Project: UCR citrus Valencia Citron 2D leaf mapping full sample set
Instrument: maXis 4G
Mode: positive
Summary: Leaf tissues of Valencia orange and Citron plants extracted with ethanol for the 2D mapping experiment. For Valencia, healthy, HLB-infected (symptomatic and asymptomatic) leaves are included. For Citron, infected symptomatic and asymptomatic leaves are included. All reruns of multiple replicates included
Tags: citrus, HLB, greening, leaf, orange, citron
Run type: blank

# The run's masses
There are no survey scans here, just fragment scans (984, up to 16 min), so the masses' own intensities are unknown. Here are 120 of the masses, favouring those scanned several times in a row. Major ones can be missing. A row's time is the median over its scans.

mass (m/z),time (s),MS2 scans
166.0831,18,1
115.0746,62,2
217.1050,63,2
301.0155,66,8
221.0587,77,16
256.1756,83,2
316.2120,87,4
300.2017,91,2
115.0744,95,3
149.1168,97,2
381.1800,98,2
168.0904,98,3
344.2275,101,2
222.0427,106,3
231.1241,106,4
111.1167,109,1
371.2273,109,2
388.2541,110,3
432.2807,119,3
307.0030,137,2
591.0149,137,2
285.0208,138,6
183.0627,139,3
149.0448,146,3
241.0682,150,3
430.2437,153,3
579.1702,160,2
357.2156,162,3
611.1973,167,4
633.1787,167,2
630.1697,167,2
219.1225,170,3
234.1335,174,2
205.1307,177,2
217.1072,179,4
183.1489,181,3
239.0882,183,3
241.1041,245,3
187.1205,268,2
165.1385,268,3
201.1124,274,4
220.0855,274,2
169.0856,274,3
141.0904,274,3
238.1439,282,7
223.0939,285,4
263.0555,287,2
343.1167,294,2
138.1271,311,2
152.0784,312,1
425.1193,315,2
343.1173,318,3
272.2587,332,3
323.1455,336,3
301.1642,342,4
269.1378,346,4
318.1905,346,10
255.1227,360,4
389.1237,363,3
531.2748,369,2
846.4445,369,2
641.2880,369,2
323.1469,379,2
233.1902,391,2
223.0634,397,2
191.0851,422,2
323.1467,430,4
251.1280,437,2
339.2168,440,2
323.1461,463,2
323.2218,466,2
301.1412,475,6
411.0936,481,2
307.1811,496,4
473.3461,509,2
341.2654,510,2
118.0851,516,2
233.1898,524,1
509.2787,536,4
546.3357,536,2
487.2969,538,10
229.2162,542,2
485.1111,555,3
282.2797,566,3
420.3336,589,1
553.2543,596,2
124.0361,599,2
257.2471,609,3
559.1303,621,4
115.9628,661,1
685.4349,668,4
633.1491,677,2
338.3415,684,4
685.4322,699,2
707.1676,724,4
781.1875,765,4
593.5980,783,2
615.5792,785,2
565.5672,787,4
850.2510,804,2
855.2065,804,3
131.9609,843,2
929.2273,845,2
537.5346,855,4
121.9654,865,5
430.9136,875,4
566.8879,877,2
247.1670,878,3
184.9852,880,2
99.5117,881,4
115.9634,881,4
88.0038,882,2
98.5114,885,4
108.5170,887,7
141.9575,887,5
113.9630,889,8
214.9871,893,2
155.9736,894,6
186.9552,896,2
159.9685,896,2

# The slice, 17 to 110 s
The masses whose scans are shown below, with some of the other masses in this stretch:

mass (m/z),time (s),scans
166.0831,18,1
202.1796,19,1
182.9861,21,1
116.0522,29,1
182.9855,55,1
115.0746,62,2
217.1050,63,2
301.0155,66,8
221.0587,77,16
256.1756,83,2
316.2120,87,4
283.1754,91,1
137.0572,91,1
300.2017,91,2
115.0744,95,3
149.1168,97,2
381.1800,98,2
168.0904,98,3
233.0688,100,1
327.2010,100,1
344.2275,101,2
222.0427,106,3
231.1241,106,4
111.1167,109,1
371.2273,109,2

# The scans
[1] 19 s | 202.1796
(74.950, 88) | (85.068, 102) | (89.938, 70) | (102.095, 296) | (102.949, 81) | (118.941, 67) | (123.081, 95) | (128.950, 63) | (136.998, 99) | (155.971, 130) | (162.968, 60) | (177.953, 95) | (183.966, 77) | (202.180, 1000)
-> Tentative composition C11H24NO2+.

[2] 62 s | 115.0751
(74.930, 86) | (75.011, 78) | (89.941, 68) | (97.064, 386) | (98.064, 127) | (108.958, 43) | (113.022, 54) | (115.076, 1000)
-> Mass differences fit H2O to 97.064. Likely formula C6H10O2 ([M+H]+, ion C6H11O2+).

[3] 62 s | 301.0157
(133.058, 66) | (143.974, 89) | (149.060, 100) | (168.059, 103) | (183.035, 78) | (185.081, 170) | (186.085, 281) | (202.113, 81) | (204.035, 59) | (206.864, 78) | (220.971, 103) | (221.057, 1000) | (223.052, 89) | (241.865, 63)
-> Mass differences fit SO3 to 221.057. Ranked ion formulas (unconfirmed): C10H10ClN4O3S+ 0.19. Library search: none.

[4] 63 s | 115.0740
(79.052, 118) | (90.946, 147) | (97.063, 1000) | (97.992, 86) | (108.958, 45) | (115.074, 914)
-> Mass differences fit H2O to 97.063, 2 H2O to 79.052. Tentative composition C6H11O2+. Confidence 0.81.

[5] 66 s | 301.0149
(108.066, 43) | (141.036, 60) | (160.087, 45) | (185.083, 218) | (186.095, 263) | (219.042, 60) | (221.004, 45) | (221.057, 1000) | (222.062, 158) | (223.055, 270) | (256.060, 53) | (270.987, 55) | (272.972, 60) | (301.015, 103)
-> Mass differences fit SO3 to 221.057. Ranked ion formulas (unconfirmed): C10H10ClN4O3S+ 0.08. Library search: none.

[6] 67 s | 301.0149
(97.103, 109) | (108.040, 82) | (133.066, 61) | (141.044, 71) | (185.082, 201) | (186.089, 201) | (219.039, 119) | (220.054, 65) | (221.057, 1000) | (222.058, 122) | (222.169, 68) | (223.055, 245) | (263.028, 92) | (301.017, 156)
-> Mass differences fit SO3 to 221.057. Ranked ion formulas (unconfirmed): C10H10ClN4O3S+ 0.10. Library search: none.

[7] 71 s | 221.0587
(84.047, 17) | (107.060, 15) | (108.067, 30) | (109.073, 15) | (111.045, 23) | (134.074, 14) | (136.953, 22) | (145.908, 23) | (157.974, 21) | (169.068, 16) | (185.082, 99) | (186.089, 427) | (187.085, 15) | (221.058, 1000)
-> Mass differences fit HCl to 185.082. Likely formula C10H9ClN4 ([M+H]+, ion C10H10ClN4+). This scan alone may not settle the call. Confidence 0.91.
Possible structures for C10H9ClN4 [M+H]+ (probability): 4-N-(6-chloropyridazin-3-yl)benzene-1,4-diamine, Nc1ccc(Nc2ccc(Cl)nn2)cc1: 26%; 4-N-(5-chloropyrimidin-2-yl)benzene-1,4-diamine, Nc1ccc(Nc2ncc(Cl)cn2)cc1: 4%; Nc1ccc(Nc2nccc(Cl)n2)cc1 (in silico): 3%; not listed: 67%

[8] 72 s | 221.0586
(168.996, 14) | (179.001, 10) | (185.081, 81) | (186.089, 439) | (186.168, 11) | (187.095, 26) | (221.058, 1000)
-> Mass differences fit HCl to 185.081. Likely formula C10H9ClN4 ([M+H]+, ion C10H10ClN4+). This scan alone may not settle the call. Confidence 0.91.

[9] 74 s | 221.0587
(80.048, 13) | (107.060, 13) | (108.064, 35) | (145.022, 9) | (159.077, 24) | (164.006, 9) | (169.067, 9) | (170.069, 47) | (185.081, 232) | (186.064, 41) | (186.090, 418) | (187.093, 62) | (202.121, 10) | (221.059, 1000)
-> Mass differences fit HCl to 185.081. Likely formula C10H9ClN4 ([M+H]+, ion C10H10ClN4+). This scan alone may not settle the call. Confidence 0.92.

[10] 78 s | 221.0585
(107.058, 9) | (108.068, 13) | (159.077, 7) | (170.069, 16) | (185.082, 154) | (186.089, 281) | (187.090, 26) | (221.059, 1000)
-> Peaks explained: 185.082 C10H9N4+, 170.069 C10H8N3+. Likely formula C10H9ClN4 ([M+H]+, ion C10H10ClN4+). Confidence 0.98.
Possible structures for C10H9ClN4 [M+H]+ (probability): 4-N-(6-chloropyridazin-3-yl)benzene-1,4-diamine, Nc1ccc(Nc2ccc(Cl)nn2)cc1: 29%; 4-N-(5-chloropyrimidin-2-yl)benzene-1,4-diamine, Nc1ccc(Nc2ncc(Cl)cn2)cc1: 4%; Nc1ccc(Nc2nccc(Cl)n2)cc1 (in silico): 3%; not listed: 64%

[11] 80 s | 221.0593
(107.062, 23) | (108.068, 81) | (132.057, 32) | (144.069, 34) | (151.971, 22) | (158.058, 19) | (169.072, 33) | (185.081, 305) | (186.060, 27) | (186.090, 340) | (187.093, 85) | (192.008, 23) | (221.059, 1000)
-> Mass differences fit HCl to 185.081. Likely formula C10H9ClN4 ([M+H]+, ion C10H10ClN4+). This scan alone may not settle the call. Confidence 0.91.
Possible structures for C10H9ClN4 [M+H]+ (probability): 4-N-(6-chloropyridazin-3-yl)benzene-1,4-diamine, Nc1ccc(Nc2ccc(Cl)nn2)cc1: 26%; 4-N-(5-chloropyrimidin-2-yl)benzene-1,4-diamine, Nc1ccc(Nc2ncc(Cl)cn2)cc1: 4%; Nc1ccc(Nc2nccc(Cl)n2)cc1 (in silico): 3%; not listed: 67%

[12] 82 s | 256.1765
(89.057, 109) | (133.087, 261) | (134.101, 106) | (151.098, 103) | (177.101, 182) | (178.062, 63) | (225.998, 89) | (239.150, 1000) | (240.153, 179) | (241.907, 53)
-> Mass differences fit NH3 to 239.150. Tentative composition C10H26NO6+. This ion alone may not settle the call. Confidence 0.69.

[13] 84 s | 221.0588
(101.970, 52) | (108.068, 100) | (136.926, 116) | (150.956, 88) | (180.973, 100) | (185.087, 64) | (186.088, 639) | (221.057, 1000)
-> Likely formula C10H9ClN4 ([M+H]+, ion C10H10ClN4+). This scan alone may not settle the call. Confidence 0.91.
Possible structures for C10H9ClN4 [M+H]+ (probability): 4-N-(6-chloropyridazin-3-yl)benzene-1,4-diamine, Nc1ccc(Nc2ccc(Cl)nn2)cc1: 26%; 4-N-(5-chloropyrimidin-2-yl)benzene-1,4-diamine, Nc1ccc(Nc2ncc(Cl)cn2)cc1: 4%; Nc1ccc(Nc2nccc(Cl)n2)cc1 (in silico): 3%; not listed: 67%

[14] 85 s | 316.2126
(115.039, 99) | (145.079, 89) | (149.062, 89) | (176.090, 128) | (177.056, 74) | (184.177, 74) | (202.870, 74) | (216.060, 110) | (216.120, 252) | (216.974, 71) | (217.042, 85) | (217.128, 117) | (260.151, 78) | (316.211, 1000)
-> Mass differences fit C4H8 to 260.151. Fragments: 176.090 C7H14NO4+, 115.039 C5H7O3+. Tentative composition C16H30NO5+.

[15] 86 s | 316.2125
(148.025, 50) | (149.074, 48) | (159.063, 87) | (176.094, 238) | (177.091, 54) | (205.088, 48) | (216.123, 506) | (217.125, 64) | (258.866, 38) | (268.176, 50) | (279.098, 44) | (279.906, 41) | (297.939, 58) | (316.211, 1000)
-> Fragments: 216.123 C10H18NO4+, 148.025 C4H6NO5+. Likely formula C16H29NO5 ([M+H]+, ion C16H30NO5+). Confidence 0.75.
Possible structures for C16H29NO5 [M+H]+ (probability): COC(=O)CCC(=O)OCCN1C(C)(C)CC(O)CC1(C)C: 38%; C=C(CC(=O)OC)OOCCN1C(C)(C)CC(O)CC1(C)C: 17%; not listed: 45%

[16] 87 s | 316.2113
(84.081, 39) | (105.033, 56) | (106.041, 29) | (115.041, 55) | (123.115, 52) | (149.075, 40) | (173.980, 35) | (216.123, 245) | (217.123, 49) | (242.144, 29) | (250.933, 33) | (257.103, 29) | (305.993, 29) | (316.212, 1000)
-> Peaks explained: 216.123 C10H18NO4+, 105.033 C7H5O+. Likely formula C16H29NO5 ([M+H]+, ion C16H30NO5+). Confidence 0.75.
Possible structures for C16H29NO5 [M+H]+ (probability): COC(=O)CCC(=O)OCCN1C(C)(C)CC(O)CC1(C)C: 43%; C=C(CC(=O)OC)OOCCN1C(C)(C)CC(O)CC1(C)C: 9%; not listed: 48%

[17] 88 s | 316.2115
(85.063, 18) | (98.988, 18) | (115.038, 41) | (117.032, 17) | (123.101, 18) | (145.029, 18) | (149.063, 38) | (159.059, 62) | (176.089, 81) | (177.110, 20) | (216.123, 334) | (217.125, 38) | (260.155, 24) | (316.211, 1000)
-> Assigned product ions: 216.123 C10H18NO4+, 177.110 C8H17O4+, 145.029 C9H5O2+, 117.032 C8H5O+, 115.038 C5H7O3+, 85.063 C5H9O+. Likely formula C16H29NO5 ([M+H]+, ion C16H30NO5+). Confidence 0.75.
Possible structures for C16H29NO5 [M+H]+ (probability): COC(=O)CCC(=O)OCCN1C(C)(C)CC(O)CC1(C)C: 43%; C=C(CC(=O)OC)OOCCN1C(C)(C)CC(O)CC1(C)C: 19%; not listed: 38%

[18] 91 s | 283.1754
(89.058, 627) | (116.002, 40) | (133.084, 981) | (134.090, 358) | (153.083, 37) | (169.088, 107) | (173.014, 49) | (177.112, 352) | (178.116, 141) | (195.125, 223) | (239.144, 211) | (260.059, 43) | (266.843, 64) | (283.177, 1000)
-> The ion is C12H27O7+. This scan alone may not settle the call.

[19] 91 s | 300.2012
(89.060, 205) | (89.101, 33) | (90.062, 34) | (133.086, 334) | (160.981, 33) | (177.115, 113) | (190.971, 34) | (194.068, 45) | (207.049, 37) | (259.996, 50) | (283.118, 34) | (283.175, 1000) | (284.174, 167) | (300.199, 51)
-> Mass differences fit NH3 to 283.175. Tentative composition C12H30NO7+. This ion alone may not settle the call. Confidence 0.86.

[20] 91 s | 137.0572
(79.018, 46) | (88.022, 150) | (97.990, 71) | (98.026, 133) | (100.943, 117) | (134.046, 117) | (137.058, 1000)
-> The ion is C6H10NaO2+. This ion alone may not settle the call.

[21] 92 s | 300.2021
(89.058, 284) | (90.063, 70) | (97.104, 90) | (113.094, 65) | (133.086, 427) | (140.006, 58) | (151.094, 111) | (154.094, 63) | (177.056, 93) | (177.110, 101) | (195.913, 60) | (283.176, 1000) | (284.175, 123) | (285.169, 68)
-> Mass differences fit NH3 to 283.176. Tentative composition C12H30NO7+. This ion alone may not settle the call. Confidence 0.73.

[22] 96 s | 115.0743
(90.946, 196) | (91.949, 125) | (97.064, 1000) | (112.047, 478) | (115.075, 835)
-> Mass differences fit H2O to 97.064. Likely formula C6H10O2 ([M+H]+, ion C6H11O2+). This scan alone may not settle the call. Confidence 0.88.
Possible structures for C6H10O2 [M+H]+ (probability): Gamma-Caprolactone, CCC1CCC(=O)O1: 27%; not listed: 73%

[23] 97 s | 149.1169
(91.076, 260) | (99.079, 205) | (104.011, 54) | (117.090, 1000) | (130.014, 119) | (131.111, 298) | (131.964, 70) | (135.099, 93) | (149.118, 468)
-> Mass differences fit CH4O to 117.090. Peaks explained: 117.090 C6H13O2+, 99.079 C6H11O+, 91.076 C4H11O2+. Likely formula C7H16O3 ([M+H]+, ion C7H17O3+). Confidence 0.87.

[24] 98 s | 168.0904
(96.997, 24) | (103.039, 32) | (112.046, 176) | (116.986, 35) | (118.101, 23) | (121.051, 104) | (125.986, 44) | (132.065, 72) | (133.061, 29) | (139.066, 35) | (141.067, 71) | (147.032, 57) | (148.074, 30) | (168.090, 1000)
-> No formula scored well. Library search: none.

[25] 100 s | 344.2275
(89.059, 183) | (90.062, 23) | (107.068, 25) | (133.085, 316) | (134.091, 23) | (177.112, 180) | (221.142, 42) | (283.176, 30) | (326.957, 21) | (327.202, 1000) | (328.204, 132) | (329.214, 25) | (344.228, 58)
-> Fragments: 327.202 C14H31O8+, 177.112 C8H17O4+, 133.085 C6H13O3+, 89.059 C4H9O2+. Best structure, with high confidence: heptaethylene glycol, OCCOCCOCCOCCOCCOCCOCCO (C14H30O8, [M+NH4]+). Confidence 0.97. Class: Organooxygen compounds.
Possible structures for C14H30O8 [M+NH4]+ (probability): heptaethylene glycol, OCCOCCOCCOCCOCCOCCOCCO: 97%; not listed: 3%

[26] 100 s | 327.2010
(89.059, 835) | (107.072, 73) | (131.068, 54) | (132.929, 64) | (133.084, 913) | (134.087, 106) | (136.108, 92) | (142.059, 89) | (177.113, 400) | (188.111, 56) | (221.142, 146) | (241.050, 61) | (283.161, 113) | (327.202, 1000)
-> Appears at about the same time as scan 25, and together they fit one molecule, C14H30O8, as [M+NH4]+ there and [M+H]+ here. The ion is then C14H31O8+.

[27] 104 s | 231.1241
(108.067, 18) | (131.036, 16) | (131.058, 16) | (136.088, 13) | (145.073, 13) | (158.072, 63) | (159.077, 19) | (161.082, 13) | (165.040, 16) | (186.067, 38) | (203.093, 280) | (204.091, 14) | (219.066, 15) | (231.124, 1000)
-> Mass differences fit C2H4 to 203.093, C2H7N to 186.067. Peaks explained: 203.093 C10H11N4O+, 158.072 C9H8N3+. Likely formula C12H14N4O ([M+H]+, ion C12H15N4O+). Confidence 0.82.

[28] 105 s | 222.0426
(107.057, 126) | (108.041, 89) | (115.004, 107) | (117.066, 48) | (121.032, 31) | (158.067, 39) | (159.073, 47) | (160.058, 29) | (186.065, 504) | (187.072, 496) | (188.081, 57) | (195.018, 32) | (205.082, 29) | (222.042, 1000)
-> Mass differences fit HCl to 186.065. Fragment formulas: 186.065 C10H8N3O+, 115.004 C4H4ClN2+. Tentative composition C10H9ClN3O+. Confidence 0.65.

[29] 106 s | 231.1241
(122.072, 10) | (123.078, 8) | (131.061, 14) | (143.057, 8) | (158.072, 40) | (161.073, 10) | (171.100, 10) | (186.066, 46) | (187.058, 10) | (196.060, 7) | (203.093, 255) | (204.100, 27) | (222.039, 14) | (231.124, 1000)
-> Mass differences fit C2H4 to 203.093, C2H7N to 186.066. Assigned product ions: 203.093 C10H11N4O+, 186.066 C10H8N3O+. Likely formula C12H14N4O ([M+H]+, ion C12H15N4O+). Confidence 0.82.

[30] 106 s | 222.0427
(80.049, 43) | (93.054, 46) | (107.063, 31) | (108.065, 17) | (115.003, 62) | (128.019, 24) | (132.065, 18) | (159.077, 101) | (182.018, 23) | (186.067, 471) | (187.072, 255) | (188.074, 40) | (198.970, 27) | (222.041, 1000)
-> The ion is C10H9ClN3O+. This scan alone may not settle the call.

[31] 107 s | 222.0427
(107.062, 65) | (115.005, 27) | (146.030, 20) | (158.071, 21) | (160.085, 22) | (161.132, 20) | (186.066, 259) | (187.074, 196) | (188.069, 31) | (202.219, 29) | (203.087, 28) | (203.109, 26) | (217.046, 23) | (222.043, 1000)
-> Peaks explained: 186.066 C10H8N3O+, 158.071 C9H8N3+, 115.005 C4H4ClN2+. Likely formula C10H8ClN3O ([M+H]+, ion C10H9ClN3O+). Confidence 0.94.

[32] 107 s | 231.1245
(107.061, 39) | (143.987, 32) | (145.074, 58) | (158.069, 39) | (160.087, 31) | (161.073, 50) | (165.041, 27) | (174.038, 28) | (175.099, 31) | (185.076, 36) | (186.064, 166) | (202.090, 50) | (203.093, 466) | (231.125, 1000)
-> Mass differences fit C2H4 to 203.093. Fragments: 203.093 C10H11N4O+, 160.087 C9H10N3+, 107.061 C6H7N2+. Tentative composition C12H15N4O+. Confidence 0.61.

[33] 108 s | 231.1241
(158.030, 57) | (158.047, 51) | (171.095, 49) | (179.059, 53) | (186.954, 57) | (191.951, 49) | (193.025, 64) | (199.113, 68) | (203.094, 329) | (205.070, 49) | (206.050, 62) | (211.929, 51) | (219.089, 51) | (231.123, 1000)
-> Tentative composition C12H15N4O+. This scan alone may not settle the call.

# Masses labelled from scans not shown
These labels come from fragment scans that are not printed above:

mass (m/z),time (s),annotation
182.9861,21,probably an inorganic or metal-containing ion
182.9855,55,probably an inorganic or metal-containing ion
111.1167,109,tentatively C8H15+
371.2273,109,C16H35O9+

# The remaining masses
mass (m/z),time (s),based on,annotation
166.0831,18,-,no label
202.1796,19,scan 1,tentatively C11H24NO2+
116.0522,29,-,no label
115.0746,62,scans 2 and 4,probably C6H10O2 [M+H]+
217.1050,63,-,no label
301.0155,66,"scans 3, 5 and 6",no label
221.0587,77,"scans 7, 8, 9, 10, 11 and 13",probably C10H9ClN4 [M+H]+
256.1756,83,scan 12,"tentatively C10H26NO6+, in a PEG-type series, so probably a contaminant"
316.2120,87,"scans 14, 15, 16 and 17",probably C16H29NO5 [M+H]+
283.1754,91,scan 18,probably C12H27O7+
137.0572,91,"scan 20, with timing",probably [M+Na]+ of the molecule that gives 115.0744 (C6H10O2)
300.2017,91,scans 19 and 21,"tentatively C12H30NO7+, in a PEG-type series, so probably a contaminant"
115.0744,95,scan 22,probably C6H10O2 [M+H]+
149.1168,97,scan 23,probably C7H16O3 [M+H]+
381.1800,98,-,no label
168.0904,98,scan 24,no label
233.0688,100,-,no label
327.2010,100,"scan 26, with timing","probably [M+H]+ of the molecule that gives 344.2275 (heptaethylene glycol), usually a lab contaminant"
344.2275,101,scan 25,"heptaethylene glycol, C14H30O8 [M+NH4]+, usually a lab contaminant"
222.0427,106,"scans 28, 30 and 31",probably C10H8ClN3O [M+H]+
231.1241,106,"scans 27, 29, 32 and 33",probably C12H14N4O [M+H]+

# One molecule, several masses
- At 95 s, 2 masses probably come from one molecule, C6H10O2: 115.0744 [M+H]+ and 137.0572 [M+Na]+.
- At 101 s, 2 masses probably come from one molecule, heptaethylene glycol (C14H30O8), usually a lab contaminant: 344.2275 [M+NH4]+ and 327.2010 [M+H]+.